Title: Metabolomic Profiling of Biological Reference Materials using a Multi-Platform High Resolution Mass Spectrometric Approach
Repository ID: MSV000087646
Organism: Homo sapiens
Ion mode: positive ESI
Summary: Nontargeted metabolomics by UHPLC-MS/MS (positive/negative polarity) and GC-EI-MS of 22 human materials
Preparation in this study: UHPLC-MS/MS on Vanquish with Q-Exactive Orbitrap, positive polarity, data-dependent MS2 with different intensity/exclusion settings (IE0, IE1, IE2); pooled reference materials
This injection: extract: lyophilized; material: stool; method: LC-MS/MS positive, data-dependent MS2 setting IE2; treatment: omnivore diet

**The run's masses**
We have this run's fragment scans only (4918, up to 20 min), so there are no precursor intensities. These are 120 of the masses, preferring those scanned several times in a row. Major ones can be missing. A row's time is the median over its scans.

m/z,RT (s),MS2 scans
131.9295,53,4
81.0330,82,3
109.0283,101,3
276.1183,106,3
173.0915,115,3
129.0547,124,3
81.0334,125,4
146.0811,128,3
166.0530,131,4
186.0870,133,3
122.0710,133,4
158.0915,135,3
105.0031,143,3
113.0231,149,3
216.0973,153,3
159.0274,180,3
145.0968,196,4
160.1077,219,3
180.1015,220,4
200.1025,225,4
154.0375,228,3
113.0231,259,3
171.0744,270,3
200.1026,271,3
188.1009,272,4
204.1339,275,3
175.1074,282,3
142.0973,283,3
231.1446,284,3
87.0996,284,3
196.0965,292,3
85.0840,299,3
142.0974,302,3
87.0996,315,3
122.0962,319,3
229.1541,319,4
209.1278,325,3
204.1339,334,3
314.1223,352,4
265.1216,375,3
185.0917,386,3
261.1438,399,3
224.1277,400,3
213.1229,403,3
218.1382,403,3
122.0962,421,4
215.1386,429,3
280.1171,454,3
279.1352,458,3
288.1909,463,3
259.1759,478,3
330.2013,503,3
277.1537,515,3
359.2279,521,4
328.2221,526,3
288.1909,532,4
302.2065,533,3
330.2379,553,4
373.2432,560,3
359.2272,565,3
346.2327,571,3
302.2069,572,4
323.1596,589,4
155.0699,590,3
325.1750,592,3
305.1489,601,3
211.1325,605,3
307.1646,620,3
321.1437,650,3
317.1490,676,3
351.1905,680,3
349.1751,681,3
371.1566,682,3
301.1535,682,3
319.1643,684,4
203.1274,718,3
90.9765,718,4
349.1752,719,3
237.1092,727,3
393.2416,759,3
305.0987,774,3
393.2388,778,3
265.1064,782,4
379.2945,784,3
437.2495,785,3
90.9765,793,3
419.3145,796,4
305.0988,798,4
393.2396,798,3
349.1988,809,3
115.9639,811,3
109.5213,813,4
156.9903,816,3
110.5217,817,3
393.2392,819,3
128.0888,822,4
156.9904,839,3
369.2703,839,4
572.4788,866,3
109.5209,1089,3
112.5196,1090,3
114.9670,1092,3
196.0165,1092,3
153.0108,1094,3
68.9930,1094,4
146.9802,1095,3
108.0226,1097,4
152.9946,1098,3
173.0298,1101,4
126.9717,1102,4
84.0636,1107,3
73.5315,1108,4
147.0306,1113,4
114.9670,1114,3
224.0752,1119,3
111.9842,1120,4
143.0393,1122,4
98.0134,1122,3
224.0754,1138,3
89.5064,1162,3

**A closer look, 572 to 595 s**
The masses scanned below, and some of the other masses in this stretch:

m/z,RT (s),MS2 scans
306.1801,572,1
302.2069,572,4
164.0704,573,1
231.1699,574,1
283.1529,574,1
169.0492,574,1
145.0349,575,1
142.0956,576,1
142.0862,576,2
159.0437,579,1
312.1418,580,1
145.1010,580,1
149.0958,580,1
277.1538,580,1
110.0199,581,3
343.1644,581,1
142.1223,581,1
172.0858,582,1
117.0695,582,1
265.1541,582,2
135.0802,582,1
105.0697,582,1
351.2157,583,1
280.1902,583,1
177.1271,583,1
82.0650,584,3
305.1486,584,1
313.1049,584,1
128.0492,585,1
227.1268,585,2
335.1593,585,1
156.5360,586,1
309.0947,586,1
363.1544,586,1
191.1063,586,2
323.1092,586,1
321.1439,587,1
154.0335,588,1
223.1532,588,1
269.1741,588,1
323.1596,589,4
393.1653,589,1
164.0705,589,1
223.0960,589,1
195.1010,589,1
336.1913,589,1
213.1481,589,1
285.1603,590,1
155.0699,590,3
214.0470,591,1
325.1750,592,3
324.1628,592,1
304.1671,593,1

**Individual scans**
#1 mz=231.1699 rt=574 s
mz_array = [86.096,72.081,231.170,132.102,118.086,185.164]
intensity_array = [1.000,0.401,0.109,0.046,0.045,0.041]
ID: Peaks explained: 132.102 C6H14NO2+, 86.096 C5H12N+, 72.081 C4H10N+. [M+H]+ of C11H22N2O3; a weak lead is H-Ile-Val-OH, CCC(C)C(N)C(=O)NC(C(=O)O)C(C)C or something close to it. Confidence 0.57. Class: Carboxylic acids and derivatives.
Chance of each structure for C11H22N2O3 [M+H]+: H-Ile-Val-OH, CCC(C)C(N)C(=O)NC(C(=O)O)C(C)C: 0.26; Leucylvaline, CC(C)CC(N)C(=O)NC(C(=O)O)C(C)C: 0.06; other: 0.68

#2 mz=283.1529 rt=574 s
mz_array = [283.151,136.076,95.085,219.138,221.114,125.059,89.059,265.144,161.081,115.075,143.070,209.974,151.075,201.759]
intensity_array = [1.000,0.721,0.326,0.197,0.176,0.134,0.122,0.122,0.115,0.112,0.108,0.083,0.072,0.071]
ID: Mass differences fit CH2O2 + H2O to 219.138. Small ions: 136.076 C8H10NO+, 125.059 C7H9O2+, 115.075 C6H11O2+, 95.085 C7H11+, 89.059 C4H9O2+. Often a marker: 136.076 (tyrosine immonium), 89.059 (polyethylene glycol unit); isomers are possible. No confident formula. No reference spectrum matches.

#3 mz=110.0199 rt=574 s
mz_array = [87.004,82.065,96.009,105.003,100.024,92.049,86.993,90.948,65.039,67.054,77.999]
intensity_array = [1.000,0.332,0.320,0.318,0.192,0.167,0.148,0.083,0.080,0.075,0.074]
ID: Likely inorganic or metal-containing ion. A better scan would help confirm this. Confidence 0.90.

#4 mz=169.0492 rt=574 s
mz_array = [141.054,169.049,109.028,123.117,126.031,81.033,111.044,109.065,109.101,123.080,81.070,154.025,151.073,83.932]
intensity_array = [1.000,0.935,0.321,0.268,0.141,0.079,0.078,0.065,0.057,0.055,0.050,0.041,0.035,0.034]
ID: Assigned ions: 141.054 C7H9O3+, 111.044 C6H7O2+, 109.028 C6H5O2+, 81.070 C6H9+, 81.033 C5H5O+. Likely formula C8H8O4 ([M+H]+, ion C8H9O4+). Confidence 0.81.

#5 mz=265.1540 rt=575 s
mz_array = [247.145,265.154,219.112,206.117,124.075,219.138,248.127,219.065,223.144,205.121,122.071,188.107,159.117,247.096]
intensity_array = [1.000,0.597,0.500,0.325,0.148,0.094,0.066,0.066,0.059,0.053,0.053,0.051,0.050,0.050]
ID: Mass differences fit H2O to 247.145, C2H6O to 219.112. Fragments: 219.112 C12H15N2O2+, 206.117 C12H16NO2+, 124.075 C7H10NO+. The ion is C14H21N2O3+.

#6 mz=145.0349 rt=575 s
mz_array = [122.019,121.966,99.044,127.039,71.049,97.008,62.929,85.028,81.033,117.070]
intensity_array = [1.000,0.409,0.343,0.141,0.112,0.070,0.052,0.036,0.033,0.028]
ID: Small ions: 99.044 C5H7O2+. No confident formula. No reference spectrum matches.

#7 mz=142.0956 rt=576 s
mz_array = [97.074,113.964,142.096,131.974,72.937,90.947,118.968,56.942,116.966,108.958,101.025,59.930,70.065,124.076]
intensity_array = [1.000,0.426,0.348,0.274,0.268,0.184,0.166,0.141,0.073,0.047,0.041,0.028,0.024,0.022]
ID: Likely inorganic or metal-containing ion. Confidence 0.80.

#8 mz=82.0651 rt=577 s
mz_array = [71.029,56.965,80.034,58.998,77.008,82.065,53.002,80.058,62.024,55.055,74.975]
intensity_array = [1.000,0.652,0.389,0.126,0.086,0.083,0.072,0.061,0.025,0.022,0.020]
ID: The ion is C5H8N+. This ion alone may not settle the call. Some main peaks are unassigned, so the spectrum may be mixed.

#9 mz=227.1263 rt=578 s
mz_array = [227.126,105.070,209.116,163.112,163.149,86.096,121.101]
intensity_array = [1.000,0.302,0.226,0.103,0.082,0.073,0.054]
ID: Mass differences fit H2O to 209.116. Small ions: 163.112 C11H15O+, 121.101 C9H13+, 105.070 C8H9+, 86.096 C5H12N+. Often a marker: 86.096 (leucine or isoleucine immonium); isomers are possible. No confident formula. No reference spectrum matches.

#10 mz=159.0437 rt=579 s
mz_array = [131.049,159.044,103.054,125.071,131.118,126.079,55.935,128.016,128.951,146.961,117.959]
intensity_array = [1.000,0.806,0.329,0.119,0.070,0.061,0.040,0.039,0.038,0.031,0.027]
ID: Fragments: 131.049 C9H7O+, 103.054 C8H7+. The ion is C10H7O2+. Confidence 1.00.
Chance of each structure for C10H6O2 [M+H]+: 1,2-Naphthoquinone, O=C1C=Cc2ccccc2C1=O: 0.21; 1,4-Naphthoquinone, O=C1C=CC(=O)c2ccccc21: 0.07; 3-methylideneindene-1,2-dione, C=C1C(=O)C(=O)c2ccccc21: 0.05; other: 0.67

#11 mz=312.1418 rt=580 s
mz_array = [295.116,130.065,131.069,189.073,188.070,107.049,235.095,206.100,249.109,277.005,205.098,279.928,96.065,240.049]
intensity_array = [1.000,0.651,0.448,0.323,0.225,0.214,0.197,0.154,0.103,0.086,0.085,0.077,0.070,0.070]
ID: Mass differences fit NH3 to 295.116. Tentative composition C18H19N2O3+. What was isolated is the M+1 isotope of that ion.

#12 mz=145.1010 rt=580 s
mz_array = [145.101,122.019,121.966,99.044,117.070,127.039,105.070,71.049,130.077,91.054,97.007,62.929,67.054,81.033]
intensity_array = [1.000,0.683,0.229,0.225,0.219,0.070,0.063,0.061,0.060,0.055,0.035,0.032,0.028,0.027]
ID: Mass differences fit C2H4 to 117.070. Fragment formulas: 117.070 C9H9+, 105.070 C8H9+, 91.054 C7H7+, 67.054 C5H7+. Tentative composition C11H13+.

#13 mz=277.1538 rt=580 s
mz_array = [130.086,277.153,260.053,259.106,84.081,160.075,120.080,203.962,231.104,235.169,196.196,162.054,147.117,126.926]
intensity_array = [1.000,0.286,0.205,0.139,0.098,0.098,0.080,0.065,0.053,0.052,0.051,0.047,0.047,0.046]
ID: Fragment formulas: 130.086 C6H12NO2+, 84.081 C5H10N+. Tentative composition C15H21N2O3+. Confidence 0.74. Class: Carboxylic acids and derivatives.
Chance of each structure for C15H20N2O3 [M+H]+: NC(Cc1ccccc1)C(=O)N1CCCCC1C(=O)O: 0.06; CC1(C(=O)O)CCCN1C(=O)C(N)Cc1ccccc1: 0.05; CC(C(=O)O)N1C(=O)C(Cc2ccccc2)NC1(C)C: 0.04; other: 0.85

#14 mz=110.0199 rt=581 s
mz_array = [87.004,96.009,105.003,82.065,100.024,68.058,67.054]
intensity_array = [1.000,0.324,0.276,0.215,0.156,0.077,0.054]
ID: Likely inorganic or metal-containing ion. A better scan would help confirm this. Confidence 0.90.

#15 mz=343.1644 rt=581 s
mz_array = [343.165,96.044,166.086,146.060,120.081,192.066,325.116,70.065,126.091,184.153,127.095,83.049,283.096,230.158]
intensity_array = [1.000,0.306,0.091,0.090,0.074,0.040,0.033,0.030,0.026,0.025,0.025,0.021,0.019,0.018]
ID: Assigned product ions: 166.086 C9H12NO2+, 146.060 C9H8NO+, 120.081 C8H10N+, 96.044 C5H6NO+. Likely formula C19H22N2O4 ([M+H]+, ion C19H23N2O4+). Confidence 0.82.

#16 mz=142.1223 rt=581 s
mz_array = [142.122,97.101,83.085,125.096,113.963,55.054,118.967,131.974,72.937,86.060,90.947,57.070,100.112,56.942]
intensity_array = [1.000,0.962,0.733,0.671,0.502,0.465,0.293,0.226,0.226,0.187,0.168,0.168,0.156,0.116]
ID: The ion is C8H16NO+. Confidence 0.99.

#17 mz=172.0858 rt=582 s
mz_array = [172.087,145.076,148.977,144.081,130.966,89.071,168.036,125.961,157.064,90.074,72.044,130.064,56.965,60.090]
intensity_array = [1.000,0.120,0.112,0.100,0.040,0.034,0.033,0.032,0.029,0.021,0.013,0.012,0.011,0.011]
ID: Mass differences fit HCN to 145.076. Small ions: 145.076 C9H9N2+, 144.081 C10H10N+, 130.064 C9H8N+. No confident formula. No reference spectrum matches.

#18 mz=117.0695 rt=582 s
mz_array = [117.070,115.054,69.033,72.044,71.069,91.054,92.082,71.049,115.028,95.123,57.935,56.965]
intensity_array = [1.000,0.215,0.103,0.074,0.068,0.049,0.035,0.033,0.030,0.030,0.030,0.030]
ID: The ion is C9H9+. This ion alone may not settle the call.

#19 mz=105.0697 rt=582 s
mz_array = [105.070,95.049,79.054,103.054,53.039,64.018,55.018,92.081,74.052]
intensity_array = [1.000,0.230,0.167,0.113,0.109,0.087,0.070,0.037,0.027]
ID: Peaks explained: 79.054 C6H7+, 53.039 C4H5+. The ion is C8H9+.

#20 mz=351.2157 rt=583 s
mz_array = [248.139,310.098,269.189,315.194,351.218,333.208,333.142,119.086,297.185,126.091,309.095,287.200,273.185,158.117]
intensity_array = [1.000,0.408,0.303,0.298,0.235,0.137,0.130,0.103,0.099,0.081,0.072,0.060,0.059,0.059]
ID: Mass differences fit 2 H2O to 315.194. Tentative composition C20H31O5+. A better scan would help confirm this.

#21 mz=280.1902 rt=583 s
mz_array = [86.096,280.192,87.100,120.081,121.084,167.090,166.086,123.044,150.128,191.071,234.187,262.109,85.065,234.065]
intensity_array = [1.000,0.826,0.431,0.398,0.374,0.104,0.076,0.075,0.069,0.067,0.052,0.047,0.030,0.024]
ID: Peaks explained: 166.086 C9H12NO2+, 150.128 C10H16N+, 123.044 C7H7O2+, 120.081 C8H10N+, 86.096 C5H12N+. The ion is C16H26NO3+. Confidence 0.98. Class: Carboxylic acids and derivatives.

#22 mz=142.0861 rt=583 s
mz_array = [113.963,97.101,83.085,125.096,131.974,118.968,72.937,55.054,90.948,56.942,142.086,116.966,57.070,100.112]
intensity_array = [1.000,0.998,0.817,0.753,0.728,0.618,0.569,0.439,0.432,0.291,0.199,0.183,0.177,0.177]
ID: Tentative composition C7H12NO2+. A better scan would help confirm this. Some main peaks are unassigned, so the spectrum may be mixed.

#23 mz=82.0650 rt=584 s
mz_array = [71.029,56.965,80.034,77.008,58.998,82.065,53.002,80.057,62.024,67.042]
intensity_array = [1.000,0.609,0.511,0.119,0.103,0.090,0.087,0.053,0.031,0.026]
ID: The ion is C5H8N+. This ion alone may not settle the call. Some main peaks are unassigned, so the spectrum may be mixed.

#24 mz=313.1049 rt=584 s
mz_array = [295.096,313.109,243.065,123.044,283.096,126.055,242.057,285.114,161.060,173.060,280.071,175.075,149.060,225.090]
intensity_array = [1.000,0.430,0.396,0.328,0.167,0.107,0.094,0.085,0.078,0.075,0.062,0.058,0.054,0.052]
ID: Mass differences fit H2O to 295.096. Assigned ions: 295.096 C18H15O4+, 243.065 C14H11O4+, 123.044 C7H7O2+. Likely formula C18H16O5 ([M+H]+, ion C18H17O5+). Confidence 0.81.

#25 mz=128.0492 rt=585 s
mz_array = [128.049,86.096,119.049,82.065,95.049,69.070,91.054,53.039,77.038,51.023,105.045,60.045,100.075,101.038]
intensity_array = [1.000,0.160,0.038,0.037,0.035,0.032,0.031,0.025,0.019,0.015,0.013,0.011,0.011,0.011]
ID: Tentative composition C9H6N+. This spectrum alone may not be enough to confirm it.

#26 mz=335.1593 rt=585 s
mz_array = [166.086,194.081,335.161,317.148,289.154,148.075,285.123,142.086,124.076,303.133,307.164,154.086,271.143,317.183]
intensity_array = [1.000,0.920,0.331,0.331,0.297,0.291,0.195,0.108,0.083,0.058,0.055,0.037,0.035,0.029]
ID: Assigned product ions: 317.148 C17H21N2O4+, 289.154 C16H21N2O3+, 194.081 C10H12NO3+, 166.086 C9H12NO2+. The ion is C17H23N2O5+. Confidence 0.97.

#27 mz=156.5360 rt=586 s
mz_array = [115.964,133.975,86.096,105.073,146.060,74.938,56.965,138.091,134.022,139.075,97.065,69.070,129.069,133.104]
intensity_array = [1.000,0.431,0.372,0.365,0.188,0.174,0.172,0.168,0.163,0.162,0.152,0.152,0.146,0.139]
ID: No confident formula. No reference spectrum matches.

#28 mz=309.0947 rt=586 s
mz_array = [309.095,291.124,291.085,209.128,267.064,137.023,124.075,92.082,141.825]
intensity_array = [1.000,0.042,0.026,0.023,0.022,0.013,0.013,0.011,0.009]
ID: Mass differences fit H2O to 291.085. Tentative composition C14H14N4NaO3+. This ion alone may not settle the call.

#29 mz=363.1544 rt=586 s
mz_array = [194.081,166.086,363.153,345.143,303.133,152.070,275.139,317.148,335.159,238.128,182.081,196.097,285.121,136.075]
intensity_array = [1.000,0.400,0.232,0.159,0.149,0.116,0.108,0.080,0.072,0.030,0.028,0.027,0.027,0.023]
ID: Peaks explained: 303.133 C16H19N2O4+, 194.081 C10H12NO3+, 166.086 C9H12NO2+, 152.070 C8H10NO2+. Tentative composition C18H23N2O6+. Confidence 0.50.

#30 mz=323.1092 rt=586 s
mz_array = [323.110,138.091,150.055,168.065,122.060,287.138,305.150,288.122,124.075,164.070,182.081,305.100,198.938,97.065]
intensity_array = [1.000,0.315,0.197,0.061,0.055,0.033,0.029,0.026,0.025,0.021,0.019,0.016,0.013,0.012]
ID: Small ions: 168.065 C8H10NO3+, 122.060 C7H8NO+. No confident formula. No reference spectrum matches.

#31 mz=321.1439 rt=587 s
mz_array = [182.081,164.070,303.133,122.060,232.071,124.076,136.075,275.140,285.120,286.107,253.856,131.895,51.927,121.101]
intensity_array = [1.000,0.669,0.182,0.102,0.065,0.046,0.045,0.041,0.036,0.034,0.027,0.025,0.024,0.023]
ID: Assigned product ions: 303.133 C16H19N2O4+, 182.081 C9H12NO3+, 164.070 C9H10NO2+, 136.075 C8H10NO+, 124.076 C7H10NO+, 122.060 C7H8NO+. The ion is C16H21N2O5+. Confidence 0.98.

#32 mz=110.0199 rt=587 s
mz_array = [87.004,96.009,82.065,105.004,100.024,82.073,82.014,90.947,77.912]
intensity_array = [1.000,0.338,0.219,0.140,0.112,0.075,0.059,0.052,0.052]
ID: Likely inorganic or metal-containing ion. Confidence 0.92.

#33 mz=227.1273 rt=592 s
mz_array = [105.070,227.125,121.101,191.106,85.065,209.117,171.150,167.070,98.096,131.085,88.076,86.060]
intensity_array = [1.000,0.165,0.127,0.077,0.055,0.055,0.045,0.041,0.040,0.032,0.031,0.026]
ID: Assigned product ions: 191.106 C12H15O2+, 121.101 C9H13+, 105.070 C8H9+. Likely formula C12H18O4 ([M+H]+, ion C12H19O4+). Confidence 0.97.

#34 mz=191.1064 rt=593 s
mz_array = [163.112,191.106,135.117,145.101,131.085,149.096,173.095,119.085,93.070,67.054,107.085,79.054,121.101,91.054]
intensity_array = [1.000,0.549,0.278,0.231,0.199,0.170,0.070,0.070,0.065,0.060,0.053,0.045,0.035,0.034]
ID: Assigned product ions: 163.112 C11H15O+, 145.101 C11H13+, 135.117 C10H15+, 131.085 C10H11+. The ion is C12H15O2+. Confidence 1.00.

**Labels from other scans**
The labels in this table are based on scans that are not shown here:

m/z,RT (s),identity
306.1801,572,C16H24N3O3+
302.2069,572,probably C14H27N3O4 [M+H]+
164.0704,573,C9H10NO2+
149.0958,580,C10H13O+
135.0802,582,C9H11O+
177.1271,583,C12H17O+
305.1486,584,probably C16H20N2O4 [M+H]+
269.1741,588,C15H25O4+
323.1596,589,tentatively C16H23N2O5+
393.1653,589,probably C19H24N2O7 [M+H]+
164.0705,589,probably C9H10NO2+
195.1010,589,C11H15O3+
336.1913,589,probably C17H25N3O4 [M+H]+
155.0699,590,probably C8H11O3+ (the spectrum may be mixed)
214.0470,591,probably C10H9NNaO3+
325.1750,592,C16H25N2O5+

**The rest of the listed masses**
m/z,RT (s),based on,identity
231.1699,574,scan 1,"tentatively H-Ile-Val-OH or an isomer, C11H22N2O3 [M+H]+"
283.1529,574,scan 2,unknown
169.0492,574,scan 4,probably C8H8O4 [M+H]+
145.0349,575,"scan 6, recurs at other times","unknown (perhaps background, or a peak's tail)"
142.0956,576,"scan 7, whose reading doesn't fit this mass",unknown
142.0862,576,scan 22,tentatively C7H12NO2+ (the spectrum may be mixed)
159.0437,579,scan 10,C10H7O2+
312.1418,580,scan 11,perhaps an isotope peak of C18H19N2O3+
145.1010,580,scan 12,tentatively C11H13+
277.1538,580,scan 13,tentatively C15H21N2O3+
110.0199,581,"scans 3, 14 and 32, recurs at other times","probably an inorganic or metal-containing ion (perhaps background, or a peak's tail)"
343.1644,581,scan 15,probably C19H22N2O4 [M+H]+
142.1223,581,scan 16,C8H16NO+
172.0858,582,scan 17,unknown
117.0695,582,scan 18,probably C9H9+
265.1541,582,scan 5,probably C14H21N2O3+
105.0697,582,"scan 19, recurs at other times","probably C8H9+ (perhaps background, or a peak's tail)"
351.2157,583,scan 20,tentatively C20H31O5+
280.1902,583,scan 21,C16H26NO3+
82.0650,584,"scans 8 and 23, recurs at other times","probably C5H8N+ (the spectrum may be mixed) (perhaps background, or a peak's tail)"
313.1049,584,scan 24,probably C18H16O5 [M+H]+
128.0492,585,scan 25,tentatively C9H6N+
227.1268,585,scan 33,probably C12H18O4 [M+H]+
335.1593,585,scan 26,C17H23N2O5+
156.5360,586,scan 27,unknown
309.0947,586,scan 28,tentatively C14H14N4NaO3+
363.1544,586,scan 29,tentatively C18H23N2O6+
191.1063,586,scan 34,C12H15O2+
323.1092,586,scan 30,unknown
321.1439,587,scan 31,C16H21N2O5+
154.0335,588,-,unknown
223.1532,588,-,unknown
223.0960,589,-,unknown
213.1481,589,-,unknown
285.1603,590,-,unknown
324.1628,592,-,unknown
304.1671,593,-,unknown